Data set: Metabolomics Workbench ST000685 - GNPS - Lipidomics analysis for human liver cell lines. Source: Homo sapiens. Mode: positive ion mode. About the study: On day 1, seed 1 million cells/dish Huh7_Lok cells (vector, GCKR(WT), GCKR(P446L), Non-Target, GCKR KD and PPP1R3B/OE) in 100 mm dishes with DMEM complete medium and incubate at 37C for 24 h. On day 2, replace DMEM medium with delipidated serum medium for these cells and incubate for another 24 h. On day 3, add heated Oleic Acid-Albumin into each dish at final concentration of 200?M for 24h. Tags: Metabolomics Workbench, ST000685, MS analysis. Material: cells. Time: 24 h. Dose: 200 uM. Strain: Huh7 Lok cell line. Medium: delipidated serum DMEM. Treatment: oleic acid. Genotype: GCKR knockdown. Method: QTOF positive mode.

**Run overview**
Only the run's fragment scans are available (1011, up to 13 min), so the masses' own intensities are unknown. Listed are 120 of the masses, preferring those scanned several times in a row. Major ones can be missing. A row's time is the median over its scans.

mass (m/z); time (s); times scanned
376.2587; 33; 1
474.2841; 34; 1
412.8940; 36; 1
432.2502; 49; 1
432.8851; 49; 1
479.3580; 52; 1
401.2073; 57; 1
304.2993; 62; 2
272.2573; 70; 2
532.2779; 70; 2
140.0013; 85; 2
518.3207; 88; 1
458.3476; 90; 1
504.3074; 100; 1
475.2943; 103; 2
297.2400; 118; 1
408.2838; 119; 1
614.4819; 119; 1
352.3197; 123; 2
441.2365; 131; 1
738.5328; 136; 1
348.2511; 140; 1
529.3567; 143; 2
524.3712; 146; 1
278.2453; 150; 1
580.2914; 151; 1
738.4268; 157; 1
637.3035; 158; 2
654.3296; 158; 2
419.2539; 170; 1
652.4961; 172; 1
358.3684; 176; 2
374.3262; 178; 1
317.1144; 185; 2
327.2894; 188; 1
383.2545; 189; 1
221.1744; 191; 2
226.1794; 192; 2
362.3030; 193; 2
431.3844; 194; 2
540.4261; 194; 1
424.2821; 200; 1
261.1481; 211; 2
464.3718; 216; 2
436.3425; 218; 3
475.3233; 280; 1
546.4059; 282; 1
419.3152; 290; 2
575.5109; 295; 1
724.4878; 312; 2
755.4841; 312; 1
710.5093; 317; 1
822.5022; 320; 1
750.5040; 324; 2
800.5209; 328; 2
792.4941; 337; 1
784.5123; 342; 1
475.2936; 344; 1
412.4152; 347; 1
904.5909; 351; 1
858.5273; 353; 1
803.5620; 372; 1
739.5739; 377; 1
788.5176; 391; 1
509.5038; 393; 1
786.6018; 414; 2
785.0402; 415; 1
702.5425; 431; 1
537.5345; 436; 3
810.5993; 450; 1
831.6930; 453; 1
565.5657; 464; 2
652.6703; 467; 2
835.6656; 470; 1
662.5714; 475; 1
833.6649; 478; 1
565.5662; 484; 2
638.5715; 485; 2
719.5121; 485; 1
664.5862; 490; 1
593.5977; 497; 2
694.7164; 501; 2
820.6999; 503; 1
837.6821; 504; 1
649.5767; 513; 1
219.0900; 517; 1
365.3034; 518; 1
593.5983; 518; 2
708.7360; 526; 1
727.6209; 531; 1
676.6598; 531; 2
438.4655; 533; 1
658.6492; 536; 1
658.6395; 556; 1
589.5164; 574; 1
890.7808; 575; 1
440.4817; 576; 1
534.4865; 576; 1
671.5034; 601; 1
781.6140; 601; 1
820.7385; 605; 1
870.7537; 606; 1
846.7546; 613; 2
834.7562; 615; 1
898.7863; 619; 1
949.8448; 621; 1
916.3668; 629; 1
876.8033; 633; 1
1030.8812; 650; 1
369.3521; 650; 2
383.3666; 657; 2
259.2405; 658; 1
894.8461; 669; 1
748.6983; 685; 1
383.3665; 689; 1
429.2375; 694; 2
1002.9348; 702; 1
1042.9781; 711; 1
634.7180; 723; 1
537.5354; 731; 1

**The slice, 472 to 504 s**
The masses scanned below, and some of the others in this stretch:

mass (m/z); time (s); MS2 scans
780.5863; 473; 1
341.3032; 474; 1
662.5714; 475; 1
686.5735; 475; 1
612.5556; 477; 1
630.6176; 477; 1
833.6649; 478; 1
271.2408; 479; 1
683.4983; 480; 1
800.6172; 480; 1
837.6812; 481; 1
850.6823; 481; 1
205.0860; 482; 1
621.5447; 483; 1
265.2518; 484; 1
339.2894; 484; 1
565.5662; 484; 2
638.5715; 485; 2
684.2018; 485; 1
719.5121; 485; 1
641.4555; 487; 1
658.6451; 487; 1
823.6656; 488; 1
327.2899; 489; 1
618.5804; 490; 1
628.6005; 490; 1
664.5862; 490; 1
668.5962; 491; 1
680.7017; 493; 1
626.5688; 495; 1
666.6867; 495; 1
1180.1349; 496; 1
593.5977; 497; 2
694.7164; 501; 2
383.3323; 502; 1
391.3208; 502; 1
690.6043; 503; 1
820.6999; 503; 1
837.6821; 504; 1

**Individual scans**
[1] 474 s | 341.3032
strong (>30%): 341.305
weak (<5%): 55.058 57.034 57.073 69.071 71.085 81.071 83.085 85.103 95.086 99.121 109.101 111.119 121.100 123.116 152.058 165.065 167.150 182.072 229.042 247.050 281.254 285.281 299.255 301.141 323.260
Tentative composition C21H41O3+.

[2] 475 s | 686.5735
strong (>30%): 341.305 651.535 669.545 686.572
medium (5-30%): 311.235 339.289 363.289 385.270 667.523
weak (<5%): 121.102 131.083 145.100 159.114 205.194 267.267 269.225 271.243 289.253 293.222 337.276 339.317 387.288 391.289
Lipid: DG 40:6 (C43H72O5, [M+NH4]+).
Peak assignments:
- 686.572 precursor
- 669.545 C43H73O5+ (loss of NH3)
- 651.535 C43H71O4+ (loss of H2O + NH3)
- 387.288 C25H39O3+
- 385.270 C25H37O3+
- 363.289 C23H39O3+
- 341.305 C21H41O3+
- 339.289 C21H39O3+
- 311.235 C22H31O+
- 289.253 C20H33O+
- 271.243 C20H31+
- 269.225 C20H29+
- 205.194 C15H25+
- 121.102 C9H13+

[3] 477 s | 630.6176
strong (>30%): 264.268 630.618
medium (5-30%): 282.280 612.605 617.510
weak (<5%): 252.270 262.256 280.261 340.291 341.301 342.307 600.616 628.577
[M+H-H2O]+ of Cer 18:1;O2/24:1, C42H81NO3 (rule-based lipid annotation).
Peak assignments:
- 630.618 precursor
- 612.605 C42H78NO+ (loss of H2O)
- 282.280 C18H36NO+
- 280.261 C18H34NO+
- 264.268 C18H34N+
- 252.270 C17H34N+

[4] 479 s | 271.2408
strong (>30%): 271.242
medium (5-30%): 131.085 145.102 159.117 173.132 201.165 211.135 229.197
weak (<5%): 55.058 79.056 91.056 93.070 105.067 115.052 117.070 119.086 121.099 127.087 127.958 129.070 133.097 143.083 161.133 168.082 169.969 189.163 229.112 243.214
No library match. Formula candidates: C20H31+, score 0.57. Assuming C20H31+: assigned product ions: 189.163 C14H21+, 173.132 C13H17+, 161.133 C12H17+, 159.117 C12H15+, 145.102 C11H13+, 131.085 C10H11+, 129.070 C10H9+, 119.086 C9H11+, 117.070 C9H9+, 93.070 C7H9+.

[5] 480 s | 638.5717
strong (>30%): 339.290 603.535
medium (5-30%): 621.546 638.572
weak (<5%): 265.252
Lipid: DG 18:1_18:1 (C39H72O5, [M+NH4]+).
Peak assignments:
- 638.572 precursor
- 621.546 C39H73O5+ (loss of NH3)
- 603.535 C39H71O4+ (loss of H2O + NH3)
- 339.290 C21H39O3+

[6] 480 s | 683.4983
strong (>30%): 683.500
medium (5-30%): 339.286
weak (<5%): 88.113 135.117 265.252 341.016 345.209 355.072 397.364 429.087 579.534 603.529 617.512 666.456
Tentative composition C39H72O7P+. Likely class: Glycerophospholipids.
Peak assignments:
- 683.500 precursor
- 579.534 C37H71O4+ (loss of C2HO3P)
- 397.364 C25H49O3+
- 339.286 C21H39O3+
- 265.252 C18H33O+
- 135.117 C10H15+

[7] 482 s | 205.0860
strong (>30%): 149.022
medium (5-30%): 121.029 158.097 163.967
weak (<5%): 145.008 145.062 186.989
Likely Monobutyl phthalate, CCCCOC(=O)c1ccccc1C(=O)O or a close isomer (C12H14O4, [M+H-H2O]+). Likely class: Benzene and substituted derivatives.
Ranked candidates for C12H14O4 [M+H-H2O]+:
- Monobutyl phthalate, CCCCOC(=O)c1ccccc1C(=O)O, p=0.39
- something else, p=0.61
Peak assignments:
- 149.022 C8H5O3+ (loss of C4H8)

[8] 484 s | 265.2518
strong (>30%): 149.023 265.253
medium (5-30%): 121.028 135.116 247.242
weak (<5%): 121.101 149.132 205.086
Composition C18H33O+; not identified further. Some main peaks are unassigned, so the spectrum may be mixed.

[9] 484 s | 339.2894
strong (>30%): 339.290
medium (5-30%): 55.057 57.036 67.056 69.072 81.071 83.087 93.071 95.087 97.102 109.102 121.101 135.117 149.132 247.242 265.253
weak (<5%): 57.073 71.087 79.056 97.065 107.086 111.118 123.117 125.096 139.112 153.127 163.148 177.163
Composition C21H39O3+; not identified further. Likely class: Glycerolipids.
Peak assignments:
- 339.290 precursor
- 265.253 C18H33O+ (loss of C3H6O2)
- 247.242 C18H31+ (loss of C3H8O3)
- 177.163 C13H21+ (loss of C8H18O3)
- 163.148 C12H19+ (loss of C9H20O3)
- 153.127 C10H17O+ (loss of C11H22O2)
- 149.132 C11H17+ (loss of C10H22O3)
- 139.112 C9H15O+
- 135.117 C10H15+
- 125.096 C8H13O+
- 123.117 C9H15+
- 121.101 C9H13+
- 111.118 C8H15+
- 109.102 C8H13+
- 107.086 C8H11+
- 97.102 C7H13+
- 97.065 C6H9O+
- 95.087 C7H11+
- 93.071 C7H9+

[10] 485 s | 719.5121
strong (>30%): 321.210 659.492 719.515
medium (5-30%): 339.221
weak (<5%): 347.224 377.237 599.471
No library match. Formula candidates: C41H72N2O6P+, score 0.08. Mass differences fit C2H4O2 to 659.492.

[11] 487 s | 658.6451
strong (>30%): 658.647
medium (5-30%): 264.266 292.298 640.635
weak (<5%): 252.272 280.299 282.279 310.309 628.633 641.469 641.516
C44H84NO2+; most likely C44H85NO3 as [M+H-H2O]+. No structure assigned. Likely class: Sphingolipids.
Peak assignments:
- 658.647 precursor
- 640.635 C44H82NO+ (loss of H2O)
- 310.309 C20H40NO+
- 292.298 C20H38N+
- 282.279 C18H36NO+
- 280.299 C19H38N+
- 264.266 C18H34N+

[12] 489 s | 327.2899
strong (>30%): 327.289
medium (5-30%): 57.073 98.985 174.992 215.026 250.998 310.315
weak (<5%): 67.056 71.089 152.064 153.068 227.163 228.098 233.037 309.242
Tentative composition C20H39O3+. A better scan would help confirm this.

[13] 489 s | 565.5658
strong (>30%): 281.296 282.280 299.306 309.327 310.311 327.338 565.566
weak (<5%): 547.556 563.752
[M+H]+ of C36H72N2O2; a weak lead is N-[2-(hexadecanoylamino)ethyl]octadecanamide, CCCCCCCCCCCCCCCCCC(=O)NCCNC(=O)CCCCCCCCCCCCCCC or something close to it.
Peak assignments:
- 565.566 precursor
- 547.556 C36H71N2O+ (loss of H2O)
- 327.338 C20H43N2O+
- 310.311 C20H40NO+
- 309.327 C20H41N2+
- 299.306 C18H39N2O+
- 282.280 C18H36NO+
- 281.296 C18H37N2+

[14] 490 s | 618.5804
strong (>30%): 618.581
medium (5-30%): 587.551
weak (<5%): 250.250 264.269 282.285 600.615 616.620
Composition C38H77NNaO3+; not identified further. This ion alone may not settle the call.

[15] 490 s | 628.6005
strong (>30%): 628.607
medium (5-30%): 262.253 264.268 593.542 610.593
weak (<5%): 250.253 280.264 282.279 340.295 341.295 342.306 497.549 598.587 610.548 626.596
Composition C42H78NO2+; not identified further.
Peak assignments:
- 628.607 precursor
- 610.593 C42H76NO+ (loss of H2O)
- 280.264 C18H34NO+
- 264.268 C18H34N+
- 262.253 C18H32N+
- 250.253 C17H32N+

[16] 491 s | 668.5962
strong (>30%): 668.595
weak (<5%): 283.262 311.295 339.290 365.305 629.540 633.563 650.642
Composition C42H79NNaO3+; not identified further. This ion alone may not settle the call.
Peak assignments:
- 668.595 precursor
- 365.305 C23H41O3+
- 339.290 C21H39O3+
- 311.295 C20H39O2+
- 283.262 C18H35O2+

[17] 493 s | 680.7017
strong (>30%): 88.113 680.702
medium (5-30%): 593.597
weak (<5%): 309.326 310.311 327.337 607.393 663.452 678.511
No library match. Formula candidates: C48H90N+, score 0.23; C43H90N3O2+, score 0.09. Fragments with one fitting formula: 88.113 C5H14N+.

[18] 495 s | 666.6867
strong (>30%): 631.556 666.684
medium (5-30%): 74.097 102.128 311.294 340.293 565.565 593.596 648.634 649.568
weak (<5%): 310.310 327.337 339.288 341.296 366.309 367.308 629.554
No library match. Formula: undetermined. Fragments with one fitting formula: 102.128 C6H16N+, 74.097 C4H12N+.

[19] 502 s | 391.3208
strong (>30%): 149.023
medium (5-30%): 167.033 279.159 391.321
C25H43O3+; most likely C25H42O3 as [M+H]+. No structure assigned.

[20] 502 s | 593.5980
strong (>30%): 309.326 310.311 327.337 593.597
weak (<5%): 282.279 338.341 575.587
Composition C38H77N2O2+; not identified further. Likely class: Fatty Acyls.
Peak assignments:
- 593.597 precursor
- 575.587 C38H75N2O+ (loss of H2O)
- 327.337 C20H43N2O+
- 310.311 C20H40NO+
- 309.326 C20H41N2+

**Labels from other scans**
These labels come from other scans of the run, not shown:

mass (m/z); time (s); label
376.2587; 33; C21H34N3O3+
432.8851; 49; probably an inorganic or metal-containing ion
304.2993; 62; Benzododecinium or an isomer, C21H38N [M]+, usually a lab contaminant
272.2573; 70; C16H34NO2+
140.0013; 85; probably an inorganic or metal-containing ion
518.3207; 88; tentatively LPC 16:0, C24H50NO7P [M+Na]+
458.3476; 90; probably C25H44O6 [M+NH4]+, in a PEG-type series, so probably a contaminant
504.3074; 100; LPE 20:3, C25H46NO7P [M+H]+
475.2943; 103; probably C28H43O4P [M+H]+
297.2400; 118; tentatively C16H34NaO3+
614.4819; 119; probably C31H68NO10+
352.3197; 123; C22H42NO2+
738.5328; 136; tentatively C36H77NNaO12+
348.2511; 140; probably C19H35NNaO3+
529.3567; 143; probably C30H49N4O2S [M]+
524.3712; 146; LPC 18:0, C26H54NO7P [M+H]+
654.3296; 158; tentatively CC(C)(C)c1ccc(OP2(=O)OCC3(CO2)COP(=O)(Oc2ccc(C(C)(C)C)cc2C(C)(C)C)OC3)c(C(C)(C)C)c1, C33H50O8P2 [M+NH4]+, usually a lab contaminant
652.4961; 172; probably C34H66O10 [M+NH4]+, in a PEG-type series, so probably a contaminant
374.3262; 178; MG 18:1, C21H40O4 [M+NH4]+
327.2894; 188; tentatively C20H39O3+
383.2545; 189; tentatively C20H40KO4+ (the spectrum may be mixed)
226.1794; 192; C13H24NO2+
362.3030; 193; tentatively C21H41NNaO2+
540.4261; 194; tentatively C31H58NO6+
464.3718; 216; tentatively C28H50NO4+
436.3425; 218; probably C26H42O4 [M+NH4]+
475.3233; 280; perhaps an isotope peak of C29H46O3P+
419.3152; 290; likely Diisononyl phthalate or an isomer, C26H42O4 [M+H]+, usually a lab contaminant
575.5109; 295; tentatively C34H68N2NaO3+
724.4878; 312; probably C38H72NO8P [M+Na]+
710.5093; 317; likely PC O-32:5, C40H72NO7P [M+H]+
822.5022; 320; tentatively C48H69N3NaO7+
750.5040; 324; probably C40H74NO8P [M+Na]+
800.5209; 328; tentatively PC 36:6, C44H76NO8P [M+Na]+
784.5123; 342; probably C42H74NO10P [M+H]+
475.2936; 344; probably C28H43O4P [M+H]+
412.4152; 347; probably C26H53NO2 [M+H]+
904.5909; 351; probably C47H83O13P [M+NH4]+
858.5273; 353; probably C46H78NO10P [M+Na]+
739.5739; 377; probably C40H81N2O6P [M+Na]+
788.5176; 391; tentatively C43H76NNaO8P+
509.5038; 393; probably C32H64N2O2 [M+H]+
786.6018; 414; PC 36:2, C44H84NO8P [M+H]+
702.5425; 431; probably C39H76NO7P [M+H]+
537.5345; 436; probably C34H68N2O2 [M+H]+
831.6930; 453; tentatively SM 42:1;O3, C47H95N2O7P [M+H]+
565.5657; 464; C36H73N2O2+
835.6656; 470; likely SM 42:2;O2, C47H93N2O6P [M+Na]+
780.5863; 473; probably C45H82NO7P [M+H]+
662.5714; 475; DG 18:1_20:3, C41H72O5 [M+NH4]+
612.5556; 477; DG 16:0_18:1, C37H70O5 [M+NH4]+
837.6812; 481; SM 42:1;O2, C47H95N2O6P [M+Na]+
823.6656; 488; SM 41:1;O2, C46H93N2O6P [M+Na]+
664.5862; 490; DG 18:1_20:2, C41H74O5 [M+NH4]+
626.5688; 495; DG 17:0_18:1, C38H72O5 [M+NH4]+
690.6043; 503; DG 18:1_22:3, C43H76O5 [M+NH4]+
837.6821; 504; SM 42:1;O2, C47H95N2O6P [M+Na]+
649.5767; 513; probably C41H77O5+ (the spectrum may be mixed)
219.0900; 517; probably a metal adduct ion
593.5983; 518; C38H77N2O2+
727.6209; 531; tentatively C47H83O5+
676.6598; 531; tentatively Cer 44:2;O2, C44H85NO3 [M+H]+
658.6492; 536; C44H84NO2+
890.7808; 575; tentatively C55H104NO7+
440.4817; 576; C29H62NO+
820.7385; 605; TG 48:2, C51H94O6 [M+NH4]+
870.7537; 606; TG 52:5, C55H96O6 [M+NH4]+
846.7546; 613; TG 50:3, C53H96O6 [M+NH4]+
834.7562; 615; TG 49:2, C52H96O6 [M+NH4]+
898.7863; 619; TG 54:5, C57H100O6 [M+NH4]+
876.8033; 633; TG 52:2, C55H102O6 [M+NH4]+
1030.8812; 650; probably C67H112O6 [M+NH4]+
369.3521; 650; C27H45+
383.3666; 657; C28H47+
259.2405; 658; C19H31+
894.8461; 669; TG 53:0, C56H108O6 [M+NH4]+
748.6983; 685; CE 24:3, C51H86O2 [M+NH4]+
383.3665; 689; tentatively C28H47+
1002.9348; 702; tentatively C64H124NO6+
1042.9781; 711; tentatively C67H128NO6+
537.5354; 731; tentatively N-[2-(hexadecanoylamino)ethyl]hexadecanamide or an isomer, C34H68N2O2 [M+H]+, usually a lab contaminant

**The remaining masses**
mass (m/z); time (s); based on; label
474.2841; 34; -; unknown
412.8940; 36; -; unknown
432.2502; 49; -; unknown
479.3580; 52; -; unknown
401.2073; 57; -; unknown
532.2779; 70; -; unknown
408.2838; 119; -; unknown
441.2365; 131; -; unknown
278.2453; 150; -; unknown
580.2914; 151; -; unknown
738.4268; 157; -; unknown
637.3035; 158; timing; probably [M+H]+ of the molecule that gives 654.3296 (C33H50O8P2), usually a lab contaminant
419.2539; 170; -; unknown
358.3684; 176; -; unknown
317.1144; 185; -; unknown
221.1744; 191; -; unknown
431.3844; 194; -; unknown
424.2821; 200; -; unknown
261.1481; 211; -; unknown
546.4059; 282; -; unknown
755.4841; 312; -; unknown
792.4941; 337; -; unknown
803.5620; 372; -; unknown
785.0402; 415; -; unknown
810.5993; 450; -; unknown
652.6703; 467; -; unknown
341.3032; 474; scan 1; tentatively C21H41O3+
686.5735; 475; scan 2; DG 40:6, C43H72O5 [M+NH4]+
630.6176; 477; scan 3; Cer 18:1;O2/24:1, C42H81NO3 [M+H-H2O]+
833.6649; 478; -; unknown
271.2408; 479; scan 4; unknown
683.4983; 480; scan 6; tentatively C39H72O7P+
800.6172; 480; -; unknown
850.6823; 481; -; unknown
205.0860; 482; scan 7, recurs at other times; likely Monobutyl phthalate or an isomer, C12H14O4 [M+H-H2O]+, usually a lab contaminant (perhaps background, or a peak's tail)
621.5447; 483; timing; probably [M+H]+ of the molecule that gives 638.5715 (DG 18:1_18:1)
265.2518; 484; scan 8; probably C18H33O+ (the spectrum may be mixed)
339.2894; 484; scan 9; C21H39O3+
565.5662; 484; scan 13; tentatively N-[2-(hexadecanoylamino)ethyl]octadecanamide or an isomer, C36H72N2O2 [M+H]+, usually a lab contaminant
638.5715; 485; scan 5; DG 18:1_18:1, C39H72O5 [M+NH4]+
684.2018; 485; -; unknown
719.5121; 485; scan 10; unknown
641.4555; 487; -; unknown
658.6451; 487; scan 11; probably C44H85NO3 [M+H-H2O]+
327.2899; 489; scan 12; tentatively C20H39O3+
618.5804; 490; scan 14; probably C38H77NNaO3+
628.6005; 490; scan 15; C42H78NO2+
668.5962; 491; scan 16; probably C42H79NNaO3+
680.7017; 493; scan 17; unknown
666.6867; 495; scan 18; unknown
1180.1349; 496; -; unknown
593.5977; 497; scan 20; C38H77N2O2+
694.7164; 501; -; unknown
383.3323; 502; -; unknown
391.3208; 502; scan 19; probably C25H42O3 [M+H]+
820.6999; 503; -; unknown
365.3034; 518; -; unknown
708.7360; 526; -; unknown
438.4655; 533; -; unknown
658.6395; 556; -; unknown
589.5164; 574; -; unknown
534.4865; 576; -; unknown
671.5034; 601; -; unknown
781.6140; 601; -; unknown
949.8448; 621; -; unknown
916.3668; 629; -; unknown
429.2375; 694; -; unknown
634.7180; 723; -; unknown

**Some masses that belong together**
- At 158 s, 2 masses probably come from one molecule, tentatively CC(C)(C)c1ccc(OP2(=O)OCC3(CO2)COP(=O)(Oc2ccc(C(C)(C)C)cc2C(C)(C)C)OC3)c(C(C)(C)C)c1 (C33H50O8P2), usually a lab contaminant: 654.3296 [M+NH4]+ and 637.3035 [M+H]+.
- At 485 s, 2 masses probably come from one molecule, DG 18:1_18:1 (C39H72O5): 638.5715 [M+NH4]+ and 621.5447 [M+H]+.